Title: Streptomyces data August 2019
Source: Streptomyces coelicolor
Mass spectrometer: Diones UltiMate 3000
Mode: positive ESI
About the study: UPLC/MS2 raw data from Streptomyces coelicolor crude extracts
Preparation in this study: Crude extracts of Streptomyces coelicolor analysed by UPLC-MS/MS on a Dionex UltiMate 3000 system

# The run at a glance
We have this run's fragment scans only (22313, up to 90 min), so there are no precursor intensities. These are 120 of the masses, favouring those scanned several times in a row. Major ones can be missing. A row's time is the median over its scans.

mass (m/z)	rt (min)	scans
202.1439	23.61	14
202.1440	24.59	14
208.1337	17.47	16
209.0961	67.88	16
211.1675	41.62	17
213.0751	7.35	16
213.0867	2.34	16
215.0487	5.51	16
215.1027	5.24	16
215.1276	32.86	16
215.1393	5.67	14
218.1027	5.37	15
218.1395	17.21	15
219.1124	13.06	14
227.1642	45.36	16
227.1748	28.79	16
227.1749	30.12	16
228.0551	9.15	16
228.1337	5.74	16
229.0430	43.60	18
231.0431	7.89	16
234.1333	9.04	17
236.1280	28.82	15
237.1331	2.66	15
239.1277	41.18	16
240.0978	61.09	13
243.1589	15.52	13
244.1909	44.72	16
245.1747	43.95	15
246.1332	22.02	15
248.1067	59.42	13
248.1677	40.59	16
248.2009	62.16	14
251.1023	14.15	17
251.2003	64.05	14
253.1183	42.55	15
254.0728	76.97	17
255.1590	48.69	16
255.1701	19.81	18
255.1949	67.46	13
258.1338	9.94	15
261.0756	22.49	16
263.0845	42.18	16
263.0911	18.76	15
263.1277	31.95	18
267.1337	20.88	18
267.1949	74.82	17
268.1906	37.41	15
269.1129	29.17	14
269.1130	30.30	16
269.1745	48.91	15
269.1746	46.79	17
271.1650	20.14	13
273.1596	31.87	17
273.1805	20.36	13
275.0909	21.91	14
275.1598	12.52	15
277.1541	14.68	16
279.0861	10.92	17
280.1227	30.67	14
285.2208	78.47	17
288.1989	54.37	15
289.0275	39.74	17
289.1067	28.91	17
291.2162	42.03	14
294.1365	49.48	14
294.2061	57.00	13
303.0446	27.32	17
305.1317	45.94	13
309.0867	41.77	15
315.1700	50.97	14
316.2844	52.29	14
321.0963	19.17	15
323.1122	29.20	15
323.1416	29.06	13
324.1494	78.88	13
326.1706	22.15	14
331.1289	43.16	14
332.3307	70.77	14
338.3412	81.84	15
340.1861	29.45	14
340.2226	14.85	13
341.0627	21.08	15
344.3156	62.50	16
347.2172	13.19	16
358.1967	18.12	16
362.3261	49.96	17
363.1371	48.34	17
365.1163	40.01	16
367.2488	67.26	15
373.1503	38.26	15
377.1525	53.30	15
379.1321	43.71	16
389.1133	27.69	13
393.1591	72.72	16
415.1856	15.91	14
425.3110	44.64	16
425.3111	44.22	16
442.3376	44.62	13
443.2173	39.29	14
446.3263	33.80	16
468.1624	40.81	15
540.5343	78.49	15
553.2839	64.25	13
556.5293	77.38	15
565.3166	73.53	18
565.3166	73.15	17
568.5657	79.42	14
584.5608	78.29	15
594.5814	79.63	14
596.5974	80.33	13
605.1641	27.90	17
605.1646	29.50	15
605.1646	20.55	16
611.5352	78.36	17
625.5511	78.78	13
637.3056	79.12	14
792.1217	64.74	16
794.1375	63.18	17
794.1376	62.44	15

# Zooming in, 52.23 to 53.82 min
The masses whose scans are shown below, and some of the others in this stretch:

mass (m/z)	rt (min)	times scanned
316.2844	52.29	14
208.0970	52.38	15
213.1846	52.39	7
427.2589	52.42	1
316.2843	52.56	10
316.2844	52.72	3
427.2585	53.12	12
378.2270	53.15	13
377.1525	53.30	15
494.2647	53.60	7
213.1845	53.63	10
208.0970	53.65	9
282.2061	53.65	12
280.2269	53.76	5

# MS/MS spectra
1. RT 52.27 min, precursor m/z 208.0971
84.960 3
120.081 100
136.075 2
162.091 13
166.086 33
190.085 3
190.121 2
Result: Tentatively N-acetylphenylalanine, CC(=O)NC(Cc1ccccc1)C(=O)O (C11H13NO3, [M+H]+). Estimated probability 0.61. Likely class: Carboxylic acids and derivatives.
Peak formulas, by exact mass:
  120.081: C8H10N+
  162.091: C10H12NO+
  166.086: C9H12NO2+
Candidates for C11H13NO3 [M+H]+, with the chance of each:
  N-acetylphenylalanine, CC(=O)NC(Cc1ccccc1)C(=O)O: 0.61
  not listed: 0.39

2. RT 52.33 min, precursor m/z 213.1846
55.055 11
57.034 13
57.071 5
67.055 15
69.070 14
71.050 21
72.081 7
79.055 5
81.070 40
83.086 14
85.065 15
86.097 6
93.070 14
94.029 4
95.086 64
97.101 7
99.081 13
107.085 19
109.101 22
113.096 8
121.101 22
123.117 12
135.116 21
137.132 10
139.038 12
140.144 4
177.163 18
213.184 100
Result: Ion C13H25O2+, likely [M+H]+ of C13H24O2; structure open. Estimated probability 0.92.
Peak formulas, by exact mass:
  55.055: C4H7+
  57.034: C3H5O+
  57.071: C4H9+
  67.055: C5H7+
  69.070: C5H9+
  71.050: C4H7O+
  79.055: C6H7+
  81.070: C6H9+
  83.086: C6H11+
  85.065: C5H9O+
  93.070: C7H9+
  95.086: C7H11+
  97.101: C7H13+
  99.081: C6H11O+
  107.085: C8H11+
  109.101: C8H13+
  113.096: C7H13O+
  123.117: C9H15+
  135.116: C10H15+
  137.132: C10H17+
  177.163: C13H21+
  213.184: precursor

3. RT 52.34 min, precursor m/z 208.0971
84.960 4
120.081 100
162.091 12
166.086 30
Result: Tentatively N-acetylphenylalanine, CC(=O)NC(Cc1ccccc1)C(=O)O (C11H13NO3, [M+H]+). Estimated probability 0.61. Likely class: Carboxylic acids and derivatives.
Peak formulas, by exact mass:
  120.081: C8H10N+
  162.091: C10H12NO+
  166.086: C9H12NO2+
Candidates for C11H13NO3 [M+H]+, with the chance of each:
  N-acetylphenylalanine, CC(=O)NC(Cc1ccccc1)C(=O)O: 0.61
  not listed: 0.39

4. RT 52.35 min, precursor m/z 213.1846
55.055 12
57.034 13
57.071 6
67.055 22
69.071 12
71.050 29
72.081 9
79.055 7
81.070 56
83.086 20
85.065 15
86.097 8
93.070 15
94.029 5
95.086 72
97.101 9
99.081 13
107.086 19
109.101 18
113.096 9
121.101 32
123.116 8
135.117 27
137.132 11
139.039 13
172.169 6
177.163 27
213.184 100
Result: Losses from the precursor: 2 H2O to 177.163. Small ions: 137.132 C10H17+, 123.116 C9H15+, 113.096 C7H13O+, 109.101 C8H13+, 99.081 C6H11O+, 97.101 C7H13+, 95.086 C7H11+, 85.065 C5H9O+, 83.086 C6H11+, 81.070 C6H9+, 71.050 C4H7O+, 69.071 C5H9+, 67.055 C5H7+, 57.071 C4H9+, 57.034 C3H5O+, 55.055 C4H7+.

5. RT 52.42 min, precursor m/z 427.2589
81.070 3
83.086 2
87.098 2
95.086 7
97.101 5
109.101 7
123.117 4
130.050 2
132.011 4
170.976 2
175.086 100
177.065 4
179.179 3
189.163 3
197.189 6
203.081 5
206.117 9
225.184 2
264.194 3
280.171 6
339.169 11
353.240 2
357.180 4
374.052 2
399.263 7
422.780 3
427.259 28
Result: Best ion formula, uncertain: C25H35N2O4+. Estimated probability 0.59.
Peak formulas, by exact mass:
  95.086: C7H11+
  97.101: C7H13+
  109.101: C8H13+
  175.086: C10H11N2O+
  197.189: C13H25O+
  203.081: C11H11N2O2+
  206.117: C12H16NO2+
  339.169: C20H23N2O3+
  399.263: C24H35N2O3+
  427.259: precursor
Candidates for C25H34N2O4 [M+H]+, with the chance of each:
  CCCCCCCCCCCC1=C(O)C(=O)C=C(Nc2ccc(NC(C)=O)cc2)C1=O: 0.23
  not listed: 0.77

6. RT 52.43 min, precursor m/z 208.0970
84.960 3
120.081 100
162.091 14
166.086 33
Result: Tentatively N-acetylphenylalanine, CC(=O)NC(Cc1ccccc1)C(=O)O (C11H13NO3, [M+H]+). Estimated probability 0.61. Likely class: Carboxylic acids and derivatives.
Peak formulas, by exact mass:
  120.081: C8H10N+
  162.091: C10H12NO+
  166.086: C9H12NO2+
Candidates for C11H13NO3 [M+H]+, with the chance of each:
  N-acetylphenylalanine, CC(=O)NC(Cc1ccccc1)C(=O)O: 0.61
  not listed: 0.39

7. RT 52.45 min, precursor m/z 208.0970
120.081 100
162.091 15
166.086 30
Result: Tentatively N-acetylphenylalanine, CC(=O)NC(Cc1ccccc1)C(=O)O (C11H13NO3, [M+H]+). Estimated probability 0.61. Likely class: Carboxylic acids and derivatives.
Peak formulas, by exact mass:
  120.081: C8H10N+
  162.091: C10H12NO+
  166.086: C9H12NO2+
Candidates for C11H13NO3 [M+H]+, with the chance of each:
  N-acetylphenylalanine, CC(=O)NC(Cc1ccccc1)C(=O)O: 0.61
  not listed: 0.39

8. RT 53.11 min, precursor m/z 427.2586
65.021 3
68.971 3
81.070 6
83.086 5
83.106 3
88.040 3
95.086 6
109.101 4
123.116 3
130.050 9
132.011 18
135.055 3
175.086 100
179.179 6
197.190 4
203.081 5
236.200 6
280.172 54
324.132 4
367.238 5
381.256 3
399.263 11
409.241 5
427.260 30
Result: Ion formula C25H35N2O4+; adduct and structure open. This scan alone may not settle the call. Estimated probability 0.92.
Peak formulas, by exact mass:
  81.070: C6H9+
  83.086: C6H11+
  95.086: C7H11+
  130.050: C5H8NO3+
  175.086: C10H11N2O+
  179.179: C13H23+
  203.081: C11H11N2O2+
  236.200: C15H26NO+
  367.238: C23H31N2O2+
  399.263: C24H35N2O3+
  427.260: precursor
Candidates for C25H34N2O4 [M+H]+, with the chance of each:
  CCCCCCCCCCCC1=C(O)C(=O)C=C(Nc2ccc(NC(C)=O)cc2)C1=O: 0.10
  not listed: 0.90

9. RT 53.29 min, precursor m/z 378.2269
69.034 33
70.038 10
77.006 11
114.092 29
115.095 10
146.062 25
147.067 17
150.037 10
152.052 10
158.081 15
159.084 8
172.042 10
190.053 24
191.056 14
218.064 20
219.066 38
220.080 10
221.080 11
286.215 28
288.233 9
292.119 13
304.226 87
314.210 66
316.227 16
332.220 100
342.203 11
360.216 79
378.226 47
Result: Ion C21H32NO5+, likely [M+H]+ of C21H31NO5; structure open. Estimated probability 0.82.
Peak formulas, by exact mass:
  69.034: C4H5O+
  114.092: C6H12NO+
  147.067: C9H9NO+•
  158.081: C7H12NO3+
  191.056: C10H9NO3+•
  221.080: C12H13O4+
  286.215: C19H28NO+
  288.233: C19H30NO+
  292.119: C15H18NO5+
  304.226: C19H30NO2+
  314.210: C20H28NO2+
  316.227: C20H30NO2+
  332.220: C20H30NO3+
  342.203: C21H28NO3+
  360.216: C21H30NO4+
  378.226: precursor

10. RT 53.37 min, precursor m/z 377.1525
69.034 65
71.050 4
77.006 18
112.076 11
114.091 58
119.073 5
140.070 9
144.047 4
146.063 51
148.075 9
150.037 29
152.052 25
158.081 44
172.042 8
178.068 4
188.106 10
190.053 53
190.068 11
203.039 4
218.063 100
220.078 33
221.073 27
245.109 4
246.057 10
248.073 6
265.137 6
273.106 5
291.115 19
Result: Best ion formula, uncertain: C19H25N2O4S+. Estimated probability 0.72.
Peak formulas, by exact mass:
  69.034: C4H5O+
  77.006: C2H5OS+
  112.076: C6H10NO+
  114.091: C6H12NO+
  140.070: C7H10NO2+
  144.047: C6H10NOS+
  146.063: C6H12NOS+
  148.075: C9H10NO+
  150.037: C8H8NS+
  152.052: C8H10NS+
  158.081: C7H12NO3+
  172.042: C7H10NO2S+
  188.106: C12H14NO+
  190.053: C7H12NO3S+
  190.068: C11H12NS+
  218.063: C12H12NOS+
  220.078: C12H14NOS+
  221.073: C11H13N2OS+
  245.109: C14H17N2S+
  246.057: C13H12NO2S+
  248.073: C13H14NO2S+
  265.137: C14H21N2OS+
  273.106: C15H17N2OS+
  291.115: C15H19N2O2S+

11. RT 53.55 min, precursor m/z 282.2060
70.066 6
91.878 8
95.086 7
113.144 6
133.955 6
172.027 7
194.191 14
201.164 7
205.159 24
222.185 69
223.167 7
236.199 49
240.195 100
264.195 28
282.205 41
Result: Ion formula C16H28NO3+; adduct and structure open. Estimated probability 0.99.
Peak formulas, by exact mass:
  95.086: C7H11+
  194.191: C13H24N+
  201.164: C15H21+
  205.159: C14H21O+
  222.185: C14H24NO+
  223.167: C14H23O2+
  236.199: C15H26NO+
  240.195: C14H26NO2+
  264.195: C16H26NO2+
  282.205: precursor

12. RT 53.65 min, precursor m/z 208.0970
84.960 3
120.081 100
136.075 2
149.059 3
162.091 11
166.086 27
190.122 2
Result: Neutral formula C11H13NO3 ([M+H]+); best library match N-acetylphenylalanine, SMILES CC(=O)NC(Cc1ccccc1)C(=O)O. Class: Organic acids and derivatives / Carboxylic acids and derivatives.
Peak formulas, by exact mass:
  120.081: C8H10N+ phenylalanine immonium
  149.059: C9H9O2+ from *C(Cc1ccccc1)C(=O)O
  162.091: C10H12NO+
  166.086: C9H12NO2+

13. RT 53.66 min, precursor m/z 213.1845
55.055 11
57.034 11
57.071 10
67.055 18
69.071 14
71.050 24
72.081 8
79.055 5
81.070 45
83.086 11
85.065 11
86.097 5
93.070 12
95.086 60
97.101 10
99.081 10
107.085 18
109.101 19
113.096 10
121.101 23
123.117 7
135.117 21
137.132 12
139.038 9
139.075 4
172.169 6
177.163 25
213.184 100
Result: Ion C13H25O2+, likely [M+H]+ of C13H24O2; structure open. Estimated probability 0.92.
Peak formulas, by exact mass:
  55.055: C4H7+
  57.034: C3H5O+
  57.071: C4H9+
  67.055: C5H7+
  69.071: C5H9+
  71.050: C4H7O+
  79.055: C6H7+
  81.070: C6H9+
  83.086: C6H11+
  85.065: C5H9O+
  93.070: C7H9+
  95.086: C7H11+
  97.101: C7H13+
  99.081: C6H11O+
  107.085: C8H11+
  109.101: C8H13+
  113.096: C7H13O+
  123.117: C9H15+
  135.117: C10H15+
  137.132: C10H17+
  177.163: C13H21+
  213.184: precursor

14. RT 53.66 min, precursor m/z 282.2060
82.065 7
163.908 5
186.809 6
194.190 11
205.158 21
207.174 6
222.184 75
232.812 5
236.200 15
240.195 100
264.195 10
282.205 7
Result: Best ion formula, uncertain: C16H28NO3+. Estimated probability 0.88.
Peak formulas, by exact mass:
  82.065: C5H8N+
  194.190: C13H24N+
  205.158: C14H21O+
  207.174: C14H23O+
  222.184: C14H24NO+
  236.200: C15H26NO+
  240.195: C14H26NO2+
  264.195: C16H26NO2+
  282.205: precursor

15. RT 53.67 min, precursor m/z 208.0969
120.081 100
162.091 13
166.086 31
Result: Putatively N-acetylphenylalanine (C11H13NO3, [M+H]+): CC(=O)NC(Cc1ccccc1)C(=O)O. (Organic acids and derivatives / Carboxylic acids and derivatives).
Peak formulas, by exact mass:
  120.081: C8H10N+ phenylalanine immonium
  162.091: C10H12NO+
  166.086: C9H12NO2+

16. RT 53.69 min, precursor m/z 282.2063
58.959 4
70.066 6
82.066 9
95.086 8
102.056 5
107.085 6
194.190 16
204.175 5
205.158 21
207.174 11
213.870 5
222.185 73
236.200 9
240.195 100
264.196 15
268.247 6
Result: Ion formula C16H28NO3+; adduct and structure open. Estimated probability 0.99.
Peak formulas, by exact mass:
  82.066: C5H8N+
  95.086: C7H11+
  102.056: C4H8NO2+
  107.085: C8H11+
  194.190: C13H24N+
  204.175: C14H22N+
  205.158: C14H21O+
  207.174: C14H23O+
  222.185: C14H24NO+
  236.200: C15H26NO+
  240.195: C14H26NO2+
  264.196: C16H26NO2+

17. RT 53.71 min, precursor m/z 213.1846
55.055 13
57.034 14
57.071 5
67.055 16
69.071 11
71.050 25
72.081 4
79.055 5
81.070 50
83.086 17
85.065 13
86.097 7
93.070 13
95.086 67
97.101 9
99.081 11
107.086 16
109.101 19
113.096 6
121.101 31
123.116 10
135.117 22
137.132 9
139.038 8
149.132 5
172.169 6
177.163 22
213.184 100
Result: Ion C13H25O2+, likely [M+H]+ of C13H24O2; structure open. Estimated probability 0.92.
Peak formulas, by exact mass:
  55.055: C4H7+
  57.034: C3H5O+
  57.071: C4H9+
  67.055: C5H7+
  69.071: C5H9+
  71.050: C4H7O+
  79.055: C6H7+
  81.070: C6H9+
  83.086: C6H11+
  85.065: C5H9O+
  93.070: C7H9+
  95.086: C7H11+
  97.101: C7H13+
  99.081: C6H11O+
  107.086: C8H11+
  109.101: C8H13+
  113.096: C7H13O+
  123.116: C9H15+
  135.117: C10H15+
  137.132: C10H17+
  149.132: C11H17+
  177.163: C13H21+
  213.184: precursor

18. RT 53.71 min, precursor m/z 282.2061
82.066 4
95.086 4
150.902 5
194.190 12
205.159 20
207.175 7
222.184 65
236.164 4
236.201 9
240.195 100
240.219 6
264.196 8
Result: Best ion formula, uncertain: C16H28NO3+. Estimated probability 0.88.
Peak formulas, by exact mass:
  82.066: C5H8N+
  95.086: C7H11+
  194.190: C13H24N+
  205.159: C14H21O+
  207.175: C14H23O+
  222.184: C14H24NO+
  236.164: C14H22NO2+
  236.201: C15H26NO+
  240.195: C14H26NO2+
  264.196: C16H26NO2+

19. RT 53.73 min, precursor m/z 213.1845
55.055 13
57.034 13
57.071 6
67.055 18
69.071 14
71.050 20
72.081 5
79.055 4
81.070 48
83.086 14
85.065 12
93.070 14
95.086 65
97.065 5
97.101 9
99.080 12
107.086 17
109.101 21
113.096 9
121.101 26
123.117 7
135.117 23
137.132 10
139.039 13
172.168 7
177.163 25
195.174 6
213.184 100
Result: Ion C13H25O2+, likely [M+H]+ of C13H24O2; structure open. Estimated probability 0.91.
Peak formulas, by exact mass:
  55.055: C4H7+
  57.034: C3H5O+
  57.071: C4H9+
  67.055: C5H7+
  69.071: C5H9+
  71.050: C4H7O+
  79.055: C6H7+
  81.070: C6H9+
  83.086: C6H11+
  85.065: C5H9O+
  93.070: C7H9+
  95.086: C7H11+
  97.065: C6H9O+
  97.101: C7H13+
  99.080: C6H11O+
  107.086: C8H11+
  109.101: C8H13+
  113.096: C7H13O+
  123.117: C9H15+
  135.117: C10H15+
  137.132: C10H17+
  177.163: C13H21+
  195.174: C13H23O+
  213.184: precursor

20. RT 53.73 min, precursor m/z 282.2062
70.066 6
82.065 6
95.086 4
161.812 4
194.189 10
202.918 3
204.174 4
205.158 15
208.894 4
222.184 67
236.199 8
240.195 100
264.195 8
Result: Ion formula C16H28NO3+; adduct and structure open. Estimated probability 0.99.
Peak formulas, by exact mass:
  70.066: C4H8N+
  82.065: C5H8N+
  95.086: C7H11+
  194.189: C13H24N+
  204.174: C14H22N+
  205.158: C14H21O+
  222.184: C14H24NO+
  236.199: C15H26NO+
  240.195: C14H26NO2+
  264.195: C16H26NO2+

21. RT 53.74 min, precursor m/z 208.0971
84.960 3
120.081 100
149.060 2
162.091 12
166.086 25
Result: [M+H]+ of N-acetylphenylalanine (C11H13NO3); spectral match. CC(=O)NC(Cc1ccccc1)C(=O)O. Class: Organic acids and derivatives / Carboxylic acids and derivatives.
Peak formulas, by exact mass:
  120.081: C8H10N+ phenylalanine immonium
  149.060: C9H9O2+ from *C(Cc1ccccc1)C(=O)O
  162.091: C10H12NO+
  166.086: C9H12NO2+

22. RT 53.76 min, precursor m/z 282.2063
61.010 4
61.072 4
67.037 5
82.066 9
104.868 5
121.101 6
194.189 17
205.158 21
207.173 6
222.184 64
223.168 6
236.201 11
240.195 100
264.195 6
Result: Best ion formula, uncertain: C16H28NO3+. Estimated probability 0.88.
Peak formulas, by exact mass:
  82.066: C5H8N+
  121.101: C9H13+
  194.189: C13H24N+
  205.158: C14H21O+
  207.173: C14H23O+
  222.184: C14H24NO+
  223.168: C14H23O2+
  236.201: C15H26NO+
  240.195: C14H26NO2+
  264.195: C16H26NO2+

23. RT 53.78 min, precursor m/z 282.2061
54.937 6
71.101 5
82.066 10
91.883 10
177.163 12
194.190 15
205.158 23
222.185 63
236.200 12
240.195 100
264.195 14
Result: Best ion formula, uncertain: C16H28NO3+. Estimated probability 0.88.
Peak formulas, by exact mass:
  82.066: C5H8N+
  177.163: C13H21+
  194.190: C13H24N+
  205.158: C14H21O+
  222.185: C14H24NO+
  236.200: C15H26NO+
  240.195: C14H26NO2+
  264.195: C16H26NO2+

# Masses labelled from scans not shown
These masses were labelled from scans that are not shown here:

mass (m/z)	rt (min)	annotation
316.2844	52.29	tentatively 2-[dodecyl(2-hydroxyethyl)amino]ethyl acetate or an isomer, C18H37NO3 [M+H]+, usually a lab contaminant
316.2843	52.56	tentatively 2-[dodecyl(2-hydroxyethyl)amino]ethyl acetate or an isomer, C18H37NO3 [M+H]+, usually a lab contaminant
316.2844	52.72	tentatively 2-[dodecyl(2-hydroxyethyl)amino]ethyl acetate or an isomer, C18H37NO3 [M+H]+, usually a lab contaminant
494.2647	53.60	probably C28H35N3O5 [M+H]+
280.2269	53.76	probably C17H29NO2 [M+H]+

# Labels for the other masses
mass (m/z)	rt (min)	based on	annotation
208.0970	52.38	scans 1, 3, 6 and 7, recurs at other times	tentatively N-acetylphenylalanine, C11H13NO3 [M+H]+ (perhaps background, or a peak's tail)
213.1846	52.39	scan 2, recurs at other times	probably C13H24O2 [M+H]+ (perhaps background, or a peak's tail)
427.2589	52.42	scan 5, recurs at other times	tentatively C25H35N2O4+ (perhaps background, or a peak's tail)
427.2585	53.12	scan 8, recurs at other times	probably C25H35N2O4+ (perhaps background, or a peak's tail)
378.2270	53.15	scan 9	probably C21H31NO5 [M+H]+
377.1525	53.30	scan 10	tentatively C19H25N2O4S+
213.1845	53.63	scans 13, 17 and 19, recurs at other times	probably C13H24O2 [M+H]+ (perhaps background, or a peak's tail)
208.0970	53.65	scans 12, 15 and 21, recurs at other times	putatively N-acetylphenylalanine, C11H13NO3 [M+H]+ (perhaps background, or a peak's tail)
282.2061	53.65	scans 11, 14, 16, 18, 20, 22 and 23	C16H28NO3+